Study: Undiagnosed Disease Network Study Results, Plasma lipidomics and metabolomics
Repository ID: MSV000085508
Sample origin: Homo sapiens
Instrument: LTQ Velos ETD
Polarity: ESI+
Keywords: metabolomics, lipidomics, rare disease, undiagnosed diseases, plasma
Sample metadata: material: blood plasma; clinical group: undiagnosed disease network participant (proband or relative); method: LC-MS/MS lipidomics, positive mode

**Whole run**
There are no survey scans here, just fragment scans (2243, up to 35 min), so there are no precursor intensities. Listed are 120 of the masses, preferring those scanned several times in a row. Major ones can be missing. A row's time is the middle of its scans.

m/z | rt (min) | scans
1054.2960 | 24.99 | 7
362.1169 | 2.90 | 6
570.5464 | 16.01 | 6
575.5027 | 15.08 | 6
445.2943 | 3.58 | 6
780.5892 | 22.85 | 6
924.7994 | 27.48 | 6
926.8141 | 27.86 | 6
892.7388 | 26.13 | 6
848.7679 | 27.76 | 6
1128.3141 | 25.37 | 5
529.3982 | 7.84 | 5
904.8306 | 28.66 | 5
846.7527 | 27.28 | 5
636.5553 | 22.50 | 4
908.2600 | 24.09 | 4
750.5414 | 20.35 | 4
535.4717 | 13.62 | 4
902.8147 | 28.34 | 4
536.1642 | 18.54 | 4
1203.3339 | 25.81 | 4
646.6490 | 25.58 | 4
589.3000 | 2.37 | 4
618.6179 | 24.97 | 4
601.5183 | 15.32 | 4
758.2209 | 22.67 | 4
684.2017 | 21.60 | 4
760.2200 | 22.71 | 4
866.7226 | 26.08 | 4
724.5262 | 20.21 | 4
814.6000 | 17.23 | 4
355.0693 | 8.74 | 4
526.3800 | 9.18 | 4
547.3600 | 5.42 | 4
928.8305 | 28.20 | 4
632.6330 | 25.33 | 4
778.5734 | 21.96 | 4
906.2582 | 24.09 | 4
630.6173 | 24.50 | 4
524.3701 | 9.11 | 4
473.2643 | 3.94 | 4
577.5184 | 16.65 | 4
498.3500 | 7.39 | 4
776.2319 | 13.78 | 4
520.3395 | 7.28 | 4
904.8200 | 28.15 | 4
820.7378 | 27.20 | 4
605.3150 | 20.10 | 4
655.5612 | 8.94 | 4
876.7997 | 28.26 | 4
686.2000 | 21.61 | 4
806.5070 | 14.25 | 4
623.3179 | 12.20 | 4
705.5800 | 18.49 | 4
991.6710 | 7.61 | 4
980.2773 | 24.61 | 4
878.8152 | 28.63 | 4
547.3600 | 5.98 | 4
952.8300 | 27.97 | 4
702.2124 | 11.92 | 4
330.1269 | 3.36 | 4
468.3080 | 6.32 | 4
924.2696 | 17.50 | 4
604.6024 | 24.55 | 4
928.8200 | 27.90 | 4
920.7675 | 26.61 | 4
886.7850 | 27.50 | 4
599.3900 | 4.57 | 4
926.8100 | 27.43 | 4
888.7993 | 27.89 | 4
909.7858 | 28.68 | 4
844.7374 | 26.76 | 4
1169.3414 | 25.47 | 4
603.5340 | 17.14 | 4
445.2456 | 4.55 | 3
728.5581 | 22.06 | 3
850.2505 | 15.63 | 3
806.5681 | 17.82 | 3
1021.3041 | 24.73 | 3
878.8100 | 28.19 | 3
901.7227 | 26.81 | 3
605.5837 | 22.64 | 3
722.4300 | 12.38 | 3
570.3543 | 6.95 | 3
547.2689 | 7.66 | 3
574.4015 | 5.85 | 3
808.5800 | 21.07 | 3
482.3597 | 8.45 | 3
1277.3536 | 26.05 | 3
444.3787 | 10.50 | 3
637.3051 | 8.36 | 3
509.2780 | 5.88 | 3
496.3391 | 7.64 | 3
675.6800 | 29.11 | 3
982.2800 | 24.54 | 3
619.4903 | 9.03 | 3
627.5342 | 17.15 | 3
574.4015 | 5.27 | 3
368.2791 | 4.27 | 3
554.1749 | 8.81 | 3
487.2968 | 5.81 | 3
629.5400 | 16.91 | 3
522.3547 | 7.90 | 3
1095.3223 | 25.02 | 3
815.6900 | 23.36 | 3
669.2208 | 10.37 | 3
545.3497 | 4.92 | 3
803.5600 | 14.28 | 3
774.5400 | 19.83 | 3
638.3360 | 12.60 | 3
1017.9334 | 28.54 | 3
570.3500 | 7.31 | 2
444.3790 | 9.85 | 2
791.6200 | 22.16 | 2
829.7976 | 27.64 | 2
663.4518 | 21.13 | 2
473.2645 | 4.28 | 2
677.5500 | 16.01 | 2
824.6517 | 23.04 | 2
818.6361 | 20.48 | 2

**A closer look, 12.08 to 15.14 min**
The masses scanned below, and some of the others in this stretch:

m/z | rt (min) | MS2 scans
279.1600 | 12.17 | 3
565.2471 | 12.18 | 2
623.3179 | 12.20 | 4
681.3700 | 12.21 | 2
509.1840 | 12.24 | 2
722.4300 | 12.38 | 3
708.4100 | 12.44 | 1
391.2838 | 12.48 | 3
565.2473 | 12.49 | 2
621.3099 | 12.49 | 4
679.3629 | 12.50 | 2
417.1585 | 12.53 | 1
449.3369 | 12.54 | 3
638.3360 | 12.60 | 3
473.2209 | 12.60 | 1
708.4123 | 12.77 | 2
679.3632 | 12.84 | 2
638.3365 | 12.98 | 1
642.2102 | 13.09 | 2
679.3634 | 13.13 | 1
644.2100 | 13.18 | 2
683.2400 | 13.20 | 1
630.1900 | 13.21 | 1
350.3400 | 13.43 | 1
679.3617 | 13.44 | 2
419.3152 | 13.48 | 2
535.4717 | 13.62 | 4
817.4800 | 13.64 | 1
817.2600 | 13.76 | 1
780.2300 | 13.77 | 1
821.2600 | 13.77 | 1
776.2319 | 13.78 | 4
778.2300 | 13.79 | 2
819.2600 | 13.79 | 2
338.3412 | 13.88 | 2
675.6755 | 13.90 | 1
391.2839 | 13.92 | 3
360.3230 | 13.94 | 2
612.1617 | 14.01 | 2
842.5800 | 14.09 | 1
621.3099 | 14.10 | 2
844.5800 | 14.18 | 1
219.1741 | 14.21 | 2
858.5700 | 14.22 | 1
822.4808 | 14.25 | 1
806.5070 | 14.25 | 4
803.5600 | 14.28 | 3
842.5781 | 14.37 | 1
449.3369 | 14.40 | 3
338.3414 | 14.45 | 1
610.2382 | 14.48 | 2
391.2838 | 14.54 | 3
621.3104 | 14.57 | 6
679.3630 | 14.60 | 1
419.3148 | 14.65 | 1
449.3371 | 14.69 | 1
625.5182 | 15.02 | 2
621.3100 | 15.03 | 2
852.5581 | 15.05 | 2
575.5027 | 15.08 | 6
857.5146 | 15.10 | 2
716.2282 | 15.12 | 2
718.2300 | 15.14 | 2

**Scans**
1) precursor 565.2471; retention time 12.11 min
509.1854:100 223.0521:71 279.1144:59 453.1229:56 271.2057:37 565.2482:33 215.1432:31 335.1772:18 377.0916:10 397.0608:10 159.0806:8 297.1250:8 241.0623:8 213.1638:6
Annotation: Tentative composition C29H43O7P2+.
Peak formulas, by exact mass: 565.2482 C29H43O7P2+ precursor; 509.1854 C25H35O7P2+; 453.1229 C21H27O7P2+; 397.0608 C17H19O7P2+; 377.0916 C15H23O7P2+; 335.1772 C19H28O3P+; 297.1250 C15H22O4P+; 279.1144 C15H20O3P+; 271.2057 C19H27O+; 241.0623 C11H14O4P+; 223.0521 C11H12O3P+; 215.1432 C15H19O+; 213.1638 C16H21+; 159.0806 C11H11O+

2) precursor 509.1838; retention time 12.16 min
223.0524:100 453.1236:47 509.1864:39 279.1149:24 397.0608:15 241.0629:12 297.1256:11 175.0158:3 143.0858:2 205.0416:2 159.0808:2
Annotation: Reads as metal adduct ion.

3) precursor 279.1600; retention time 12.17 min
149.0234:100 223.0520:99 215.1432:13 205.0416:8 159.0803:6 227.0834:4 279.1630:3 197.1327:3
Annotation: [M+H]+ of C16H22O4; a weak lead is Dibutyl phthalate, CCCCOC(=O)c1ccccc1C(=O)OCCCC or something close to it. Likely class: Benzene and substituted derivatives.
Peak formulas, by exact mass: 215.1432 C15H19O+; 159.0803 C11H11O+; 149.0234 C8H5O3+

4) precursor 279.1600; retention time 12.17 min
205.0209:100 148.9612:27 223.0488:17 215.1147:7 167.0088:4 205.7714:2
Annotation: Composition C16H23O4+; not identified further. This scan alone may not settle the call. Some main peaks are unassigned, so the spectrum may be mixed.

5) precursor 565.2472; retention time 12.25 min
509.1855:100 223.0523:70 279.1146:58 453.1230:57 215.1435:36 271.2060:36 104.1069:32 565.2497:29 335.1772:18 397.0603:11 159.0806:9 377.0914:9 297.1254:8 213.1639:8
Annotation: Tentative composition C29H43O7P2+.
Peak formulas, by exact mass: 565.2497 C29H43O7P2+ precursor; 509.1855 C25H35O7P2+; 453.1230 C21H27O7P2+; 397.0603 C17H19O7P2+; 377.0914 C15H23O7P2+; 335.1772 C19H28O3P+; 297.1254 C15H22O4P+; 279.1146 C15H20O3P+; 271.2060 C19H27O+; 223.0523 C11H12O3P+; 215.1435 C15H19O+; 213.1639 C16H21+; 159.0806 C11H11O+

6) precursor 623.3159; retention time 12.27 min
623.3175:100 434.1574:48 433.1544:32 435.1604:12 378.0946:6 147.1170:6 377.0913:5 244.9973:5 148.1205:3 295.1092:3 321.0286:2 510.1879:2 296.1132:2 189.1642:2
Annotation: Tentative composition C33H51O7P2+. The selected precursor is its M+2 isotope peak.

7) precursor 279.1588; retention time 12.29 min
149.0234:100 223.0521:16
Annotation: C16H23O4+; most likely C16H22O4 as [M+H]+. No structure assigned. Likely class: Benzene and substituted derivatives.
Possible structures for C16H22O4 [M+H]+ (probability): Dibutyl phthalate, CCCCOC(=O)c1ccccc1C(=O)OCCCC, p=32%; Diisobutyl phthalate, CC(C)COC(=O)c1ccccc1C(=O)OCC(C)C, p=9%; MEHP, CCCCC(CC)COC(=O)c1ccccc1C(=O)O, p=7%; Octyl hydrogen phthalate, CCCCCCCCOC(=O)c1ccccc1C(=O)O, p=7%; not listed, p=45%
Peak formulas, by exact mass: 149.0234 C8H5O3+

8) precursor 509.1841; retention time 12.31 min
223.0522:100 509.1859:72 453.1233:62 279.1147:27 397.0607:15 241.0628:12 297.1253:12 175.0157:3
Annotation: Reads as metal adduct ion.

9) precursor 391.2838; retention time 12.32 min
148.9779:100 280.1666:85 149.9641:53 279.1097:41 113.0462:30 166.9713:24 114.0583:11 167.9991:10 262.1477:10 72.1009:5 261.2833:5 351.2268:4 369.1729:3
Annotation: Tentative composition C24H39O4+. This scan alone may not settle the call. Some main peaks are unassigned, so the spectrum may be mixed.

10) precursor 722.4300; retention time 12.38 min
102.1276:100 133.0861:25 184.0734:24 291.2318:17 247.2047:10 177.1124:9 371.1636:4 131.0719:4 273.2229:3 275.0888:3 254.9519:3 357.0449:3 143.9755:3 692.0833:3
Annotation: Low-mass fragments fit 133.0861 C6H13O3+, 102.1276 C6H16N+. Commonly read as 133.0861 (polyethylene glycol unit), though other structures fit.

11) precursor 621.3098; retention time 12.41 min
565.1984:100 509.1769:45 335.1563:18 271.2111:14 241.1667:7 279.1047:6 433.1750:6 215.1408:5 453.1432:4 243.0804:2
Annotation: Composition C33H51O7P2+; not identified further. This scan alone may not settle the call. Some main peaks are unassigned, so the spectrum may be mixed.

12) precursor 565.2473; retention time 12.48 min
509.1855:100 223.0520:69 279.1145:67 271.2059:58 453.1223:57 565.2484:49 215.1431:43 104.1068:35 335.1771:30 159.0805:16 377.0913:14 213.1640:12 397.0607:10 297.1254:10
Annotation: Tentative composition C29H43O7P2+.
Peak formulas, by exact mass: 565.2484 C29H43O7P2+ precursor; 509.1855 C25H35O7P2+; 453.1223 C21H27O7P2+; 397.0607 C17H19O7P2+; 377.0913 C15H23O7P2+; 335.1771 C19H28O3P+; 297.1254 C15H22O4P+; 279.1145 C15H20O3P+; 271.2059 C19H27O+; 223.0520 C11H12O3P+; 215.1431 C15H19O+; 213.1640 C16H21+; 159.0805 C11H11O+

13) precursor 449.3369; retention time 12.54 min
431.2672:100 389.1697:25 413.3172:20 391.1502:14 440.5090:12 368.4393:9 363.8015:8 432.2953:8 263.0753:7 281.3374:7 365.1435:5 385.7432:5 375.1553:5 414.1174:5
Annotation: Tentative composition C26H45N2O4+. This scan alone may not settle the call. Some main peaks are unassigned, so the spectrum may be mixed.

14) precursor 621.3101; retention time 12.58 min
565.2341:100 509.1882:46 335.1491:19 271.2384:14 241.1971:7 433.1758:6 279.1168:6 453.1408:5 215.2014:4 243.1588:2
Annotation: Composition C33H51O7P2+; not identified further. This scan alone may not settle the call. Some main peaks are unassigned, so the spectrum may be mixed.

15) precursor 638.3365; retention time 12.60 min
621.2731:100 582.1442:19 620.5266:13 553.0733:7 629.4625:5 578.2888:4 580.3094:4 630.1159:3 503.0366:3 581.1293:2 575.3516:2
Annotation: Tentative composition C33H54NO7P2+. This ion alone may not settle the call. Some main peaks are unassigned, so the spectrum may be mixed.

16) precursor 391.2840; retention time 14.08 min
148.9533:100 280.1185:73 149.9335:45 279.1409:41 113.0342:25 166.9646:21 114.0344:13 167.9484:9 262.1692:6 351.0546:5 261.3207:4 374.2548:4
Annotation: Tentative composition C24H39O4+. This scan alone may not settle the call. Some main peaks are unassigned, so the spectrum may be mixed.

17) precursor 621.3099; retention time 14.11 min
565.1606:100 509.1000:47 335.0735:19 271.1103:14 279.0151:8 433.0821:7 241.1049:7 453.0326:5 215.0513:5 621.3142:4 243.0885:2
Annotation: Composition C33H51O7P2+; not identified further. This scan alone may not settle the call. Some main peaks are unassigned, so the spectrum may be mixed.

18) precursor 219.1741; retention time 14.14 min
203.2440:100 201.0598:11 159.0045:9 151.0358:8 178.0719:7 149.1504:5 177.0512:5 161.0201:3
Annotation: Composition C15H23O+; not identified further. This scan alone may not settle the call. Some main peaks are unassigned, so the spectrum may be mixed.

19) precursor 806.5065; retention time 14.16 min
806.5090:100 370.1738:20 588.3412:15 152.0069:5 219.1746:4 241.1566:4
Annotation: [M+Na]+ of C48H69N3O6; a weak lead is CC(C)Cc1cc(Cn2c(=O)n(Cc3cc(CC(C)C)c(O)c(C(C)(C)C)c3)c(=O)n(Cc3cc(CC(C)C)c(O)c(C(C)(C)C)c3)c2=O)cc(C(C)(C)C)c1O or something close to it. Likely class: Benzene and substituted derivatives.
Peak formulas, by exact mass: 806.5090 C48H69N3NaO6+ precursor; 370.1738 C18H25N3NaO4+; 241.1566 C15H22NaO+; 219.1746 C15H23O+; 152.0069 C3H3N3NaO3+

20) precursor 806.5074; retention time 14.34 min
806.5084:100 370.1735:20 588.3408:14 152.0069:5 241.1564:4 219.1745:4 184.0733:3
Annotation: [M+Na]+ of C48H69N3O6; a weak lead is CC(C)Cc1cc(Cn2c(=O)n(Cc3cc(CC(C)C)c(O)c(C(C)(C)C)c3)c(=O)n(Cc3cc(CC(C)C)c(O)c(C(C)(C)C)c3)c2=O)cc(C(C)(C)C)c1O or something close to it. Likely class: Benzene and substituted derivatives.
Peak formulas, by exact mass: 806.5084 C48H69N3NaO6+ precursor; 588.3408 C33H47N3NaO5+; 370.1735 C18H25N3NaO4+; 241.1564 C15H22NaO+; 219.1745 C15H23O+; 152.0069 C3H3N3NaO3+

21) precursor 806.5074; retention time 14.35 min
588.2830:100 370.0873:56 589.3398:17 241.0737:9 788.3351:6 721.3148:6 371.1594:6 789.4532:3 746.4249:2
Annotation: C48H69N3NaO6+; most likely C48H69N3O6 as [M+Na]+. No structure assigned. Likely class: Benzene and substituted derivatives. This scan alone may not settle the call.
Peak formulas, by exact mass: 589.3398 C37H46N2NaO3+; 241.0737 C15H10N2Na+

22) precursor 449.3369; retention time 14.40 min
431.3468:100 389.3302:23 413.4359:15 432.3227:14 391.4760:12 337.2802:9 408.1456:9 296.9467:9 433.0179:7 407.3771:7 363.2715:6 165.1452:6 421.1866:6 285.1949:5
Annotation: Tentative composition C26H45N2O4+. This scan alone may not settle the call. Some main peaks are unassigned, so the spectrum may be mixed.

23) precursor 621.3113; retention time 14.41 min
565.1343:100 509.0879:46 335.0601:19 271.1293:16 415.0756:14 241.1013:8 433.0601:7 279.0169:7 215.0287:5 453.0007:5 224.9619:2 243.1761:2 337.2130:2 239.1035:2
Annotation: Composition C33H51O7P2+; not identified further. This scan alone may not settle the call. Some main peaks are unassigned, so the spectrum may be mixed.

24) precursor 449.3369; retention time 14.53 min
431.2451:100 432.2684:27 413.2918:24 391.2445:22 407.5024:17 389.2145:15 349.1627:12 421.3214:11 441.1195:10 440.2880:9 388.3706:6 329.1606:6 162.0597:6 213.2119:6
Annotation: Tentative composition C26H45N2O4+. This scan alone may not settle the call. Some main peaks are unassigned, so the spectrum may be mixed.

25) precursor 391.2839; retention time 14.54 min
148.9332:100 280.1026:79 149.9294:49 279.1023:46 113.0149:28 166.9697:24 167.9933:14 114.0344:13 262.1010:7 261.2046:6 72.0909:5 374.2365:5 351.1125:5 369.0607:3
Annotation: Tentative composition C24H39O4+. This scan alone may not settle the call. Some main peaks are unassigned, so the spectrum may be mixed.

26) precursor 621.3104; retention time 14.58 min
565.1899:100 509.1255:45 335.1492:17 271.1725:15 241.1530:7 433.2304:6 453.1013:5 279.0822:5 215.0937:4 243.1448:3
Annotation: Composition C33H51O7P2+; not identified further. This scan alone may not settle the call. Some main peaks are unassigned, so the spectrum may be mixed.

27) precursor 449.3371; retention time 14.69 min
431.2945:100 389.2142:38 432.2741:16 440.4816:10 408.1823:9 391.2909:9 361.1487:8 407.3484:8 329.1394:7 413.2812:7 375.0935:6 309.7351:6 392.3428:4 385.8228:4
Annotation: Tentative composition C26H45N2O4+. This scan alone may not settle the call. Some main peaks are unassigned, so the spectrum may be mixed.

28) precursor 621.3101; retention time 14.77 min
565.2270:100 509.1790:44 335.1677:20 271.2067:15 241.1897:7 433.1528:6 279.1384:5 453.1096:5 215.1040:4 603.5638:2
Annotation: Composition C33H51O7P2+; not identified further. This scan alone may not settle the call. Some main peaks are unassigned, so the spectrum may be mixed.

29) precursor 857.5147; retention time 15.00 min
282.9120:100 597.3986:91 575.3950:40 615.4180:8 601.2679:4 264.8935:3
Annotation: Probably PI 34:2, C43H79O13P, as [M+Na]+. This scan alone may not settle the call.
Peak formulas, by exact mass: 575.3950 C34H55O7+

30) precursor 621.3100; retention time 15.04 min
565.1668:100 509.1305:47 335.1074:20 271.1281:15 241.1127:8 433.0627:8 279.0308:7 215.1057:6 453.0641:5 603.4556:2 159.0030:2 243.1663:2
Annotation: Composition C33H51O7P2+; not identified further. This scan alone may not settle the call. Some main peaks are unassigned, so the spectrum may be mixed.

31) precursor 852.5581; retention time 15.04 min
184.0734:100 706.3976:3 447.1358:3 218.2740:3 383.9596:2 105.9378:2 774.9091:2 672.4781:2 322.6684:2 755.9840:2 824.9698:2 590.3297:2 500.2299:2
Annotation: Comes out with scan 29, and the two masses fit one molecule, C43H79O13P, as [M+Na]+ there and [M+NH4]+ here. So this ion is probably C43H83NO13P+.
Peak formulas, by exact mass: 184.0734 C5H15NO4P+

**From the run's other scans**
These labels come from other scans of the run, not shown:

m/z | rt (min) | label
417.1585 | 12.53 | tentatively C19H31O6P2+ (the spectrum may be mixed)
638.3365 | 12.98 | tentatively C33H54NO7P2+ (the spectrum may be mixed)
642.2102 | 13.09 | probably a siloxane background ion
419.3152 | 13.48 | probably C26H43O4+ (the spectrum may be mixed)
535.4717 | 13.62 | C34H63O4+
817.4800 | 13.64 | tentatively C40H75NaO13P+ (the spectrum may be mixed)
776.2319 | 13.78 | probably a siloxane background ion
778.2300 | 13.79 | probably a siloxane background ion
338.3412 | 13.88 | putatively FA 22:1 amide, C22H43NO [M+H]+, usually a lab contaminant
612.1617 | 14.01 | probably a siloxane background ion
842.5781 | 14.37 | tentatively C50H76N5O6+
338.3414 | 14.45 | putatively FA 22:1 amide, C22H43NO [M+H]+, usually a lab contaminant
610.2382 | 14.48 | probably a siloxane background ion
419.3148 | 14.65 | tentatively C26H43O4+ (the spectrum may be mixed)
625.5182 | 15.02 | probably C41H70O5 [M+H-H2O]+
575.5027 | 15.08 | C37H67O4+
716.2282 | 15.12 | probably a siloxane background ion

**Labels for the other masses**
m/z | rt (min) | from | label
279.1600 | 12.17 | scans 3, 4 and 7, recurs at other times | tentatively Dibutyl phthalate or an isomer, C16H22O4 [M+H]+, usually a lab contaminant (perhaps background, or a peak's tail)
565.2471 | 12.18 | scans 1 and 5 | tentatively C29H43O7P2+
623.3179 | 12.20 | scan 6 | perhaps an isotope peak of C33H51O7P2+
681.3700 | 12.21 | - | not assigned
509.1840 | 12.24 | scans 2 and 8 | probably a metal adduct ion
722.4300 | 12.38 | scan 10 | not assigned
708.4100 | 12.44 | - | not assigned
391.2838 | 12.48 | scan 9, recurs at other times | tentatively C24H39O4+ (the spectrum may be mixed) (perhaps background, or a peak's tail)
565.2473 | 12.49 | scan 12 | tentatively C29H43O7P2+
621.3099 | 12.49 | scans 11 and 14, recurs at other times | probably C33H51O7P2+ (the spectrum may be mixed) (perhaps background, or a peak's tail)
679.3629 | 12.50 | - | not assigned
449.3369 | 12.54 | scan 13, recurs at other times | tentatively C26H45N2O4+ (the spectrum may be mixed) (perhaps background, or a peak's tail)
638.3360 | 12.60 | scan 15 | tentatively C33H54NO7P2+ (the spectrum may be mixed)
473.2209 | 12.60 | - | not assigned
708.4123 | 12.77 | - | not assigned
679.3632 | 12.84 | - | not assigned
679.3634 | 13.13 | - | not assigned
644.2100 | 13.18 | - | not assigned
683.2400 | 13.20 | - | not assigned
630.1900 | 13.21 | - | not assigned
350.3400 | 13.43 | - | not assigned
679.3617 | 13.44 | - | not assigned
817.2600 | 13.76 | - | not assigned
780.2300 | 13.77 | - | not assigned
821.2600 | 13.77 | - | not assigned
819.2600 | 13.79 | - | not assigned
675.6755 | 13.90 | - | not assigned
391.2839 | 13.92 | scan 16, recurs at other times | tentatively C24H39O4+ (the spectrum may be mixed) (perhaps background, or a peak's tail)
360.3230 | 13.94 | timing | probably [M+Na]+ of the molecule that gives 338.3412 (putatively FA 22:1 amide), usually a lab contaminant
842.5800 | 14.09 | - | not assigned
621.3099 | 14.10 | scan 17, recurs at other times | probably C33H51O7P2+ (the spectrum may be mixed) (perhaps background, or a peak's tail)
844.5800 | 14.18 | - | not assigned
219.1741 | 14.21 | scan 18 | probably C15H23O+ (the spectrum may be mixed)
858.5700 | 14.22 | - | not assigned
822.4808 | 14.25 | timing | probably [M+K]+ of the molecule that gives 806.5070 (C48H69N3O6), usually a lab contaminant
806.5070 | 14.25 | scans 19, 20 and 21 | tentatively CC(C)Cc1cc(Cn2c(=O)n(Cc3cc(CC(C)C)c(O)c(C(C)(C)C)c3)c(=O)n(Cc3cc(CC(C)C)c(O)c(C(C)(C)C)c3)c2=O)cc(C(C)(C)C)c1O or an isomer, C48H69N3O6 [M+Na]+, usually a lab contaminant
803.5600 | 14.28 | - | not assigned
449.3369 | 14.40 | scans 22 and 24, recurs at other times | tentatively C26H45N2O4+ (the spectrum may be mixed) (perhaps background, or a peak's tail)
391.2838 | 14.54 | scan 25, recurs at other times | tentatively C24H39O4+ (the spectrum may be mixed) (perhaps background, or a peak's tail)
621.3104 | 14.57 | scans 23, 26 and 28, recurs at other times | probably C33H51O7P2+ (the spectrum may be mixed) (perhaps background, or a peak's tail)
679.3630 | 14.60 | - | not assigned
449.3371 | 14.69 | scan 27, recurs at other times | tentatively C26H45N2O4+ (the spectrum may be mixed) (perhaps background, or a peak's tail)
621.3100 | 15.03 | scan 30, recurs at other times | probably C33H51O7P2+ (the spectrum may be mixed) (perhaps background, or a peak's tail)
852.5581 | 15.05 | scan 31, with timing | probably [M+NH4]+ of the molecule that gives 857.5146 (likely PI 34:2)
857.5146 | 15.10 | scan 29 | likely PI 34:2, C43H79O13P [M+Na]+
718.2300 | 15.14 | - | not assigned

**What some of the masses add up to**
- At 13.88 min, 2 masses probably come from one molecule, putatively FA 22:1 amide (C22H43NO), usually a lab contaminant: 338.3412 [M+H]+ and 360.3230 [M+Na]+.
- At 14.25 min, 2 masses probably come from one molecule, tentatively CC(C)Cc1cc(Cn2c(=O)n(Cc3cc(CC(C)C)c(O)c(C(C)(C)C)c3)c(=O)n(Cc3cc(CC(C)C)c(O)c(C(C)(C)C)c3)c2=O)cc(C(C)(C)C)c1O or an isomer (C48H69N3O6), usually a lab contaminant: 806.5070 [M+Na]+ and 822.4808 [M+K]+.
- At 15.10 min, 2 masses probably come from one molecule, likely PI 34:2 (C43H79O13P): 857.5146 [M+Na]+ and 852.5581 [M+NH4]+.